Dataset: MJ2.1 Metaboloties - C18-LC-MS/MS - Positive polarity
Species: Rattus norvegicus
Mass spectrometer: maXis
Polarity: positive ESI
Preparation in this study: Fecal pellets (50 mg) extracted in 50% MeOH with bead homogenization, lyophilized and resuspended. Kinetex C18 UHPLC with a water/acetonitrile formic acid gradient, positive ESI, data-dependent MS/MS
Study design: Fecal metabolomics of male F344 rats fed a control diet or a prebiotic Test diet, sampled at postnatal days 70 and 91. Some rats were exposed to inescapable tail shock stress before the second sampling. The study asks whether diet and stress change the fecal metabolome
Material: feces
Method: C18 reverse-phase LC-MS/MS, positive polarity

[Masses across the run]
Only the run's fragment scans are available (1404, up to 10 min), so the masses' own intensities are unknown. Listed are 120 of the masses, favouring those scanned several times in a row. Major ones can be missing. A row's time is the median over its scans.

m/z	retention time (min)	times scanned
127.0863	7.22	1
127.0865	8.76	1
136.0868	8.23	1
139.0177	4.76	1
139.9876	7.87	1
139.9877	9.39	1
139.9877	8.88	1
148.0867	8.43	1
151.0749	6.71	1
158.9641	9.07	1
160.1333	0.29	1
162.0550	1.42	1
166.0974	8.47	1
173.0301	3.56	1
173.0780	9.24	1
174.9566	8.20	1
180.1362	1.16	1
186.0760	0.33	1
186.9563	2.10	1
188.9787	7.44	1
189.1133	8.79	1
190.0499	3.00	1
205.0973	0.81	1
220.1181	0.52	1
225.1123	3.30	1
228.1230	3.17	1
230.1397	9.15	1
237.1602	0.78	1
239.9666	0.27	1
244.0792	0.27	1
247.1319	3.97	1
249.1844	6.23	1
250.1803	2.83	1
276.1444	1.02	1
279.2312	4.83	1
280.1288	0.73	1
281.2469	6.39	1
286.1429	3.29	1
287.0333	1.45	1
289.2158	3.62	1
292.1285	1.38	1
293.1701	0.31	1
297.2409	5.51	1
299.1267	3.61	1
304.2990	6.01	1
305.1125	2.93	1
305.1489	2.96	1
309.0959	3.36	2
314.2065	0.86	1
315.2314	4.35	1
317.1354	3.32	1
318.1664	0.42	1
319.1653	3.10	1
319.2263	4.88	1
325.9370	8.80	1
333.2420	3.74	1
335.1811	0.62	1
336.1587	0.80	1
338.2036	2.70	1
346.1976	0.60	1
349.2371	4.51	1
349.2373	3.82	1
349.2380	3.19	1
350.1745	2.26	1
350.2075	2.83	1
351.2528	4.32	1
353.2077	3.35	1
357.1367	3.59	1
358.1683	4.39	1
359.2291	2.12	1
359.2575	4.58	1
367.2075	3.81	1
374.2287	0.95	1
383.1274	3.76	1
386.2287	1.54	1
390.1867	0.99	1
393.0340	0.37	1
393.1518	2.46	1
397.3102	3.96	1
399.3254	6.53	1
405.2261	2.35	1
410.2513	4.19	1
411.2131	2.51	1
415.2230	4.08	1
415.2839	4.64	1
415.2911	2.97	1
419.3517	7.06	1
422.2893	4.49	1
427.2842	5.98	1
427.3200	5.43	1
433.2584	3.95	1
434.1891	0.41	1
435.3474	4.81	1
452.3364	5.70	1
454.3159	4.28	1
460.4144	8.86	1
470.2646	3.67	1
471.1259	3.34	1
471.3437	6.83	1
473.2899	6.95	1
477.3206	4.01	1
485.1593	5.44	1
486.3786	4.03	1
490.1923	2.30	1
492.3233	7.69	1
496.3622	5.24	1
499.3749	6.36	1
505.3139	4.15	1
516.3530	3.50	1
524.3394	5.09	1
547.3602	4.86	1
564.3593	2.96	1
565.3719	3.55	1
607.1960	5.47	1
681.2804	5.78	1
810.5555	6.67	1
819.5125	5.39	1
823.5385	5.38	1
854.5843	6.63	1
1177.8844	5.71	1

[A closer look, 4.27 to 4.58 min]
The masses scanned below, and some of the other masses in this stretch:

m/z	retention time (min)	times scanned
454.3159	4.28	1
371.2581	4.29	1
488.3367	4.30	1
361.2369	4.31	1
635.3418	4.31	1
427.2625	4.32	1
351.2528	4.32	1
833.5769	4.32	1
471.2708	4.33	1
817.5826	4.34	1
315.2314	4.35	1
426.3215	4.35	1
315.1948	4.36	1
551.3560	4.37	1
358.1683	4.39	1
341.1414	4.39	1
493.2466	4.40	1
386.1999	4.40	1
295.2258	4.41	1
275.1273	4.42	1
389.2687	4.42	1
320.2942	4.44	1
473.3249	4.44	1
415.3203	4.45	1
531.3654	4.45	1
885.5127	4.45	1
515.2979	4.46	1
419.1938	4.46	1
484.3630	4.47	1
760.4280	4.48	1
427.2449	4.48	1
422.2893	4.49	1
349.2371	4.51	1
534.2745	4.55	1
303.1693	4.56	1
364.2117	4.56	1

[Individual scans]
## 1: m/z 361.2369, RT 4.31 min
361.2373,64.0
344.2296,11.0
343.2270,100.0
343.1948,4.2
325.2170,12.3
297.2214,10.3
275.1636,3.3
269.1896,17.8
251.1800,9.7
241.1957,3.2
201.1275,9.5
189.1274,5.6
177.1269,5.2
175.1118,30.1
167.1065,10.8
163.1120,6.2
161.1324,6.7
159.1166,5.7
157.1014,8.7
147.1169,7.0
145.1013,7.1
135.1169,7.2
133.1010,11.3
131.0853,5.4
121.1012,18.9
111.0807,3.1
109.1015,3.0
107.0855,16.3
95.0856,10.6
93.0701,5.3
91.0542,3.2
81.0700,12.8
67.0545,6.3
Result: Ion C22H33O4+, likely [M+H]+ of C22H32O4; structure open. (p = 0.94). Likely class: Steroids and steroid derivatives.
Peak formulas, by exact mass: 361.2373: C22H33O4+ precursor | 343.2270: C22H31O3+ | 325.2170: C22H29O2+ | 297.2214: C21H29O+ | 269.1896: C19H25O+ | 251.1800: C19H23+ | 201.1275: C14H17O+ | 189.1274: C13H17O+ | 177.1269: C12H17O+ | 175.1118: C12H15O+ | 167.1065: C10H15O2+ | 163.1120: C11H15O+ | 161.1324: C12H17+ | 159.1166: C12H15+ | 157.1014: C12H13+ | 147.1169: C11H15+ | 145.1013: C11H13+ | 135.1169: C10H15+ | 133.1010: C10H13+ | 131.0853: C10H11+ | 121.1012: C9H13+ | 107.0855: C8H11+ | 95.0856: C7H11+ | 93.0701: C7H9+ | 81.0700: C6H9+ | 67.0545: C5H7+
Candidates for C22H32O4 [M+H]+, with the chance of each: 6% 9alpha-hydroxy-3-oxo-23,24-bisnorchol-4-en-22-oate, CC(C(=O)O)C1CCC2C3CCC4=CC(=O)CCC4(C)C3(O)CCC12C | 4% CC(C(=O)O)C1CCC2C3CCC4CC5CCC4(C)C3(O5)C(=O)CC12C | 3% CC(C(=O)O)C1CCC2C3=CC(=O)C4CC(O)CCC4(C)C3CCC21C (in silico) | 87% other

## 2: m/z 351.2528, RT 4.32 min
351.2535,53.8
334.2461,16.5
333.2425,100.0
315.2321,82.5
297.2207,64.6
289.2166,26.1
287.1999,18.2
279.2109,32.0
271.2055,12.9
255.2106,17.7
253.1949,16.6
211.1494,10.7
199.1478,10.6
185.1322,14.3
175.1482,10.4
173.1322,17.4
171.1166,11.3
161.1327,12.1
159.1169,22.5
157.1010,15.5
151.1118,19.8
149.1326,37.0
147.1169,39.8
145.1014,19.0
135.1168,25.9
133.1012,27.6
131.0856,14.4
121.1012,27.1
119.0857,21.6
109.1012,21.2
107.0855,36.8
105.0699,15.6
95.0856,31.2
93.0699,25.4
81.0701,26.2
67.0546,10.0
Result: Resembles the [M+H]+ spectrum of Alfaxalone (CC(=O)C1CCC2C3CCC4CC(O)CCC4(C)C3C(=O)CC12C, m/z 333.2424); the precursor differs by +H2O. Ion formula C21H35O4+. Probably water added: a hydrated form, or a less dehydrated ion of the same compound; the site is not known. The scaffold is a hypothesis.
Peak formulas, by exact mass: 351.2535: C21H35O4+ precursor | 333.2425: C21H33O3+ | 315.2321: C21H31O2+ | 297.2207: C21H29O+ | 279.2109: C21H27+ | 255.2106: C19H27+ | 185.1322: C14H17+ | 173.1322: C13H17+ | 171.1166: C13H15+ | 159.1169: C12H15+ | 157.1010: C12H13+ | 151.1118: C10H15O+ | 149.1326: C11H17+ | 147.1169: C11H15+ | 145.1014: C11H13+ | 135.1168: C10H15+ | 133.1012: C10H13+ | 131.0856: C10H11+ | 121.1012: C9H13+ | 119.0857: C9H11+ | 109.1012: C8H13+ | 107.0855: C8H11+ | 105.0699: C8H9+ | 95.0856: C7H11+ | 93.0699: C7H9+ | 81.0701: C6H9+ | 67.0546: C5H7+

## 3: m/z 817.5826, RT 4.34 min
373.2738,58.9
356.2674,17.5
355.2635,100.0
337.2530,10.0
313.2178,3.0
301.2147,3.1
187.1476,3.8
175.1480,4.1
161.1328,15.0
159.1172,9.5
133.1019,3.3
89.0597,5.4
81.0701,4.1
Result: Composition C48H81O10+; not identified further. (p = 1.00).
Peak formulas, by exact mass: 373.2738: C24H37O3+ | 355.2635: C24H35O2+ | 337.2530: C24H33O+ | 175.1480: C13H19+ | 161.1328: C12H17+ | 159.1172: C12H15+ | 81.0701: C6H9+

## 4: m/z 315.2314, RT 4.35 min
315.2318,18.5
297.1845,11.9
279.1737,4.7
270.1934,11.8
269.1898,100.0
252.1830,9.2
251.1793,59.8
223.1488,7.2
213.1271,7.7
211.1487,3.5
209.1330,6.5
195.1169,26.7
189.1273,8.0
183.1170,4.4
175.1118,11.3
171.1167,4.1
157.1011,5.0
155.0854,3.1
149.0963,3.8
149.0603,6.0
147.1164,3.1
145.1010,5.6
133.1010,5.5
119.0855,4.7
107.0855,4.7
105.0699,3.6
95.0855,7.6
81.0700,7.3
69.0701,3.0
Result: Composition C21H31O2+; not identified further. (p = 0.95).
Peak formulas, by exact mass: 315.2318: C21H31O2+ precursor | 269.1898: C19H25O+ | 251.1793: C19H23+ | 213.1271: C15H17O+ | 189.1273: C13H17O+ | 183.1170: C14H15+ | 175.1118: C12H15O+ | 171.1167: C13H15+ | 157.1011: C12H13+ | 149.0603: C9H9O2+ | 145.1010: C11H13+ | 133.1010: C10H13+ | 119.0855: C9H11+ | 107.0855: C8H11+ | 95.0855: C7H11+ | 81.0700: C6H9+

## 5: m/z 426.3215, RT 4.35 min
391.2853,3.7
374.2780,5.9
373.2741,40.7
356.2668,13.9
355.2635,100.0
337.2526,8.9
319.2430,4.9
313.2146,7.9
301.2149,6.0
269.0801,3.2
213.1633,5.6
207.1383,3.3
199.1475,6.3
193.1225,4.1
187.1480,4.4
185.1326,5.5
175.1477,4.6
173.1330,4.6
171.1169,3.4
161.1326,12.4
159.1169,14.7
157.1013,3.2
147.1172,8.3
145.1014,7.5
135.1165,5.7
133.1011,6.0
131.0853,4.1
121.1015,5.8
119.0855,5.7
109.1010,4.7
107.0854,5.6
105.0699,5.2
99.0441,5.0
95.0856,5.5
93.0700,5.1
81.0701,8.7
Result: [M+NH4]+ of C24H40O5, probably Muricholic acid, CC(CCC(=O)O)C1CCC2C3C(O)C(O)C4CC(O)CCC4(C)C3CCC12C. (p = 0.72). Likely class: Steroids and steroid derivatives.
Peak formulas, by exact mass: 373.2741: C24H37O3+ | 355.2635: C24H35O2+ | 337.2526: C24H33O+ | 213.1633: C16H21+ | 199.1475: C15H19+ | 193.1225: C12H17O2+ | 187.1480: C14H19+ | 185.1326: C14H17+ | 175.1477: C13H19+ | 173.1330: C13H17+ | 161.1326: C12H17+ | 159.1169: C12H15+ | 147.1172: C11H15+ | 145.1014: C11H13+ | 135.1165: C10H15+ | 133.1011: C10H13+ | 131.0853: C10H11+ | 121.1015: C9H13+ | 119.0855: C9H11+ | 109.1010: C8H13+ | 107.0854: C8H11+ | 105.0699: C8H9+ | 99.0441: C5H7O2+ | 95.0856: C7H11+ | 93.0700: C7H9+ | 81.0701: C6H9+
Candidates for C24H40O5 [M+NH4]+, with the chance of each: 72% Muricholic acid, CC(CCC(=O)O)C1CCC2C3C(O)C(O)C4CC(O)CCC4(C)C3CCC12C | 5% CC(CCC(=O)O)C1CCC2C3C(O)CC4CC(O)CCC4(C)C3C(O)CC12C | 23% other

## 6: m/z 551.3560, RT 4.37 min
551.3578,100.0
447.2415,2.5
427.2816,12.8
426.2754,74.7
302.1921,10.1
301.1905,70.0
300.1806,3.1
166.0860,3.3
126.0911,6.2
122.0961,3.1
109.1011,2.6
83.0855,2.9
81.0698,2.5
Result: Best ion formula, uncertain: C32H47N4O4+. (p = 0.50).
Peak formulas, by exact mass: 551.3578: C32H47N4O4+ precursor | 426.2754: C25H36N3O3+ | 301.1905: C18H25N2O2+ | 166.0860: C9H12NO2+ | 126.0911: C7H12NO+ | 122.0961: C8H12N+

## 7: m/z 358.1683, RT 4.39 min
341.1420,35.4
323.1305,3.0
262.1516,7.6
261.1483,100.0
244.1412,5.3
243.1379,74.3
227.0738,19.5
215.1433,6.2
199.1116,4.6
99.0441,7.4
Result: Composition C17H28NO5S+; not identified further. (p = 0.97).
Peak formulas, by exact mass: 341.1420: C17H25O5S+ | 261.1483: C16H21O3+ | 243.1379: C16H19O2+ | 227.0738: C11H15O3S+ | 215.1433: C15H19O+ | 199.1116: C14H15O+ | 99.0441: C5H7O2+

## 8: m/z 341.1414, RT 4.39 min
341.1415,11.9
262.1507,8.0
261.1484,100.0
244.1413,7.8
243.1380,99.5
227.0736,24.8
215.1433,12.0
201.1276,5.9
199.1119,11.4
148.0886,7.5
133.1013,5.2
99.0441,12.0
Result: Composition C17H25O5S+; not identified further. This ion alone may not settle the call. (p = 0.95).
Peak formulas, by exact mass: 341.1415: C17H25O5S+ precursor | 261.1484: C16H21O3+ | 243.1380: C16H19O2+ | 227.0736: C11H15O3S+ | 215.1433: C15H19O+ | 201.1276: C14H17O+ | 199.1119: C14H15O+ | 133.1013: C10H13+ | 99.0441: C5H7O2+

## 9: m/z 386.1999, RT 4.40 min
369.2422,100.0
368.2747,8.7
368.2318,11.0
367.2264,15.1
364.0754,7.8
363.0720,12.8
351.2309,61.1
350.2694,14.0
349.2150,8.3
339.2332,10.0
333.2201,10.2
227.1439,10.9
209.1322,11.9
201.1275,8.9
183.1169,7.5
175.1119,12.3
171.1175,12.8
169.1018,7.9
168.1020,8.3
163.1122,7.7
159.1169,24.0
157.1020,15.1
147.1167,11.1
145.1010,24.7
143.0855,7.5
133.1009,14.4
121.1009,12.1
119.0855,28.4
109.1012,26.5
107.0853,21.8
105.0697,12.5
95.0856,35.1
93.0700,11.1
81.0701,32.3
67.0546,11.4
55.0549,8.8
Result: Small ions: 171.1175 C13H15+, 169.1018 C13H13+, 163.1122 C11H15O+, 159.1169 C12H15+, 147.1167 C11H15+, 145.1010 C11H13+, 143.0855 C11H11+, 133.1009 C10H13+, 121.1009 C9H13+, 119.0855 C9H11+, 109.1012 C8H13+, 107.0853 C8H11+, 105.0697 C8H9+, 95.0856 C7H11+, 93.0700 C7H9+, 81.0701 C6H9+, 67.0546 C5H7+, 55.0549 C4H7+. No formula scored well. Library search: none.

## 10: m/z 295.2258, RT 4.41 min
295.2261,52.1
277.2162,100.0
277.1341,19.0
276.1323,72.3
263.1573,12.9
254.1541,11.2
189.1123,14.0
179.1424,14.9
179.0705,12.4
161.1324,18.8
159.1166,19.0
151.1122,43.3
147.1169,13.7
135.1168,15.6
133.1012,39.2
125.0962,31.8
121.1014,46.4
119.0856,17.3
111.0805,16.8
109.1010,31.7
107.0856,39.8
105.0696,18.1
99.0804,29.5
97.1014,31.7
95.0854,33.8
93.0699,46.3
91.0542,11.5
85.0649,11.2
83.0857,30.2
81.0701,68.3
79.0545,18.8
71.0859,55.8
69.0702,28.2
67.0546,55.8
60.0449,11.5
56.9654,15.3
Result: Ion C18H31O3+, likely [M+H]+ of C18H30O3; structure open. (p = 0.94). Likely class: Fatty Acyls.
Peak formulas, by exact mass: 295.2261: C18H31O3+ precursor | 277.2162: C18H29O2+ | 179.1424: C12H19O+ | 161.1324: C12H17+ | 159.1166: C12H15+ | 151.1122: C10H15O+ | 147.1169: C11H15+ | 135.1168: C10H15+ | 133.1012: C10H13+ | 125.0962: C8H13O+ | 121.1014: C9H13+ | 119.0856: C9H11+ | 111.0805: C7H11O+ | 109.1010: C8H13+ | 107.0856: C8H11+ | 105.0696: C8H9+ | 99.0804: C6H11O+ | 97.1014: C7H13+ | 95.0854: C7H11+ | 93.0699: C7H9+ | 91.0542: C7H7+ | 85.0649: C5H9O+ | 83.0857: C6H11+ | 81.0701: C6H9+ | 79.0545: C6H7+ | 71.0859: C5H11+ | 69.0702: C5H9+ | 67.0546: C5H7+

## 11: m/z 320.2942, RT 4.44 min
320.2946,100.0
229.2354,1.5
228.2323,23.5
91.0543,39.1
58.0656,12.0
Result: Ion C21H38NO+, likely [M]+ of C21H38NO; structure open. (p = 0.94). Likely class: Benzene and substituted derivatives.
Peak formulas, by exact mass: 320.2946: C21H38NO+ precursor | 228.2323: C14H30NO+ | 91.0543: C7H7+ | 58.0656: C3H8N+

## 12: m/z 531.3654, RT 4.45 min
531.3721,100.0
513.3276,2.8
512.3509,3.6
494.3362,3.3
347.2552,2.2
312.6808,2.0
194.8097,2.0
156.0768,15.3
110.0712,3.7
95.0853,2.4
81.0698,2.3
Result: Small ions: 156.0768 C6H10N3O2+, 110.0712 C5H8N3+, 95.0853 C7H11+, 81.0698 C6H9+. Often a marker: 110.0712 (histidine immonium); isomers are possible. No formula scored well. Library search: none.

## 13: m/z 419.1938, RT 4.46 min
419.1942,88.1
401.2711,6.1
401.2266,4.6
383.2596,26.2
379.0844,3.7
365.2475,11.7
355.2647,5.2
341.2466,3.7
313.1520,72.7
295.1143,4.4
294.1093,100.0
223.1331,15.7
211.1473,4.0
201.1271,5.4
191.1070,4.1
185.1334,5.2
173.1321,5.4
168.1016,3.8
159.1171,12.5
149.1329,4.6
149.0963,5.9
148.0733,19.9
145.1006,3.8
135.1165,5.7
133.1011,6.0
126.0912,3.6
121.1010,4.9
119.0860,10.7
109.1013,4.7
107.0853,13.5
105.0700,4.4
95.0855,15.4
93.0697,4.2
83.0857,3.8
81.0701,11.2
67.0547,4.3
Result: Small ions: 173.1321 C13H17+, 159.1171 C12H15+, 149.0963 C10H13O+, 135.1165 C10H15+, 133.1011 C10H13+, 119.0860 C9H11+, 107.0853 C8H11+, 95.0855 C7H11+, 81.0701 C6H9+. No formula scored well. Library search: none.

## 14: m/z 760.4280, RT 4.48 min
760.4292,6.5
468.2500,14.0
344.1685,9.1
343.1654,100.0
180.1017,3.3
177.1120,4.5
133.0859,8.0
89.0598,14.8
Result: Small ions: 133.0859 C6H13O3+, 89.0598 C4H9O2+. No formula scored well. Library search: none.

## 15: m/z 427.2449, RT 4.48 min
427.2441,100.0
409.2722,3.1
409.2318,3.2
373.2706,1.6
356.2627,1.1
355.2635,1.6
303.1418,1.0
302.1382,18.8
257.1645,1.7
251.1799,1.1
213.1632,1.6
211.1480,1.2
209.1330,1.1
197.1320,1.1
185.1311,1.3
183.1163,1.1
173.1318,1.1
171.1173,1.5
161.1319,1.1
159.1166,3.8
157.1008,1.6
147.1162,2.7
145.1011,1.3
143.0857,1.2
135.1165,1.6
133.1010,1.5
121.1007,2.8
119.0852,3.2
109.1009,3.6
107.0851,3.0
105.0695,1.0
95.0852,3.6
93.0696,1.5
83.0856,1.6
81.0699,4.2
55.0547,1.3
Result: Best ion formula, uncertain: C24H36NaO5+. (p = 0.55).
Peak formulas, by exact mass: 427.2441: C24H36NaO5+ precursor | 251.1799: C19H23+ | 213.1632: C16H21+ | 211.1480: C16H19+ | 209.1330: C16H17+ | 197.1320: C15H17+ | 183.1163: C14H15+ | 173.1318: C13H17+ | 171.1173: C13H15+ | 161.1319: C12H17+ | 159.1166: C12H15+ | 157.1008: C12H13+ | 147.1162: C11H15+ | 145.1011: C11H13+ | 143.0857: C11H11+ | 135.1165: C10H15+ | 133.1010: C10H13+ | 121.1007: C9H13+ | 119.0852: C9H11+ | 109.1009: C8H13+ | 107.0851: C8H11+ | 105.0695: C8H9+ | 95.0852: C7H11+ | 93.0696: C7H9+ | 83.0856: C6H11+ | 81.0699: C6H9+ | 55.0547: C4H7+

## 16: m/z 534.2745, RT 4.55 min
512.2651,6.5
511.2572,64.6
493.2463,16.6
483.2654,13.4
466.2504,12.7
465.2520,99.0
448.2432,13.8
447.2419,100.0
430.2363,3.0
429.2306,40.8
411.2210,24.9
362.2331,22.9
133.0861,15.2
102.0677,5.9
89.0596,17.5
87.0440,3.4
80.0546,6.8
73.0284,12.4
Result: Small ions: 133.0861 C6H13O3+, 89.0596 C4H9O2+, 73.0284 C3H5O2+. Often a marker: 133.0861 (polyethylene glycol unit), 89.0596 (polyethylene glycol unit); isomers are possible. No formula scored well. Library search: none.

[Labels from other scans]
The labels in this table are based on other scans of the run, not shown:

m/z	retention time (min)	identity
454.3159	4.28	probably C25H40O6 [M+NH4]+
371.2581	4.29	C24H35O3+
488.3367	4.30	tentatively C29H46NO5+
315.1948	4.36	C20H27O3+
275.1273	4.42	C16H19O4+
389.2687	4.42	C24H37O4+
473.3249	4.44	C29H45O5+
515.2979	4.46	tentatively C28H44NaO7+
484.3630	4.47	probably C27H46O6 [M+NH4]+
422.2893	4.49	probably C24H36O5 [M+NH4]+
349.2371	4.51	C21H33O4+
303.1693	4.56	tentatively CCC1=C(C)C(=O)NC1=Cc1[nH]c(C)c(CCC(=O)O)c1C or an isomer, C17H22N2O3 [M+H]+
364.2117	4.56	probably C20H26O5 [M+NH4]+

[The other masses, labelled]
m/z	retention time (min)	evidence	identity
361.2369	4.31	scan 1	probably C22H32O4 [M+H]+
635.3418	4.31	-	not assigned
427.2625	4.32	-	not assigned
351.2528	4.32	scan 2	C21H35O4+
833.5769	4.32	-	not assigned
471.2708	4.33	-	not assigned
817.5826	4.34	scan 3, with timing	probably [2M+H]+ of the molecule that gives 426.3215 (likely Muricholic acid)
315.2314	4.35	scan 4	C21H31O2+
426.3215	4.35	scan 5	likely Muricholic acid, C24H40O5 [M+NH4]+
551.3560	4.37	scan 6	tentatively C32H47N4O4+
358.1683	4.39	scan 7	C17H28NO5S+
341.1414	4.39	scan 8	probably C17H25O5S+
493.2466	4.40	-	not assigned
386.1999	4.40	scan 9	not assigned
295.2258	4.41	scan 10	probably C18H30O3 [M+H]+
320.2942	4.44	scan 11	probably C21H38NO [M]+
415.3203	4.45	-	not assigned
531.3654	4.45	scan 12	not assigned
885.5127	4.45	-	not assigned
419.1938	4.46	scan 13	not assigned
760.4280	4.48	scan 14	not assigned
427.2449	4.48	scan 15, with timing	probably [M+Na]+ of the molecule that gives 422.2893 (C24H36O5)
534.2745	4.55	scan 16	not assigned

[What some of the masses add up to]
- At 4.35 min, 2 masses probably come from one molecule, likely Muricholic acid (C24H40O5): 426.3215 [M+NH4]+ and 817.5826 [2M+H]+.
- At 4.49 min, 2 masses probably come from one molecule, C24H36O5: 422.2893 [M+NH4]+ and 427.2449 [M+Na]+.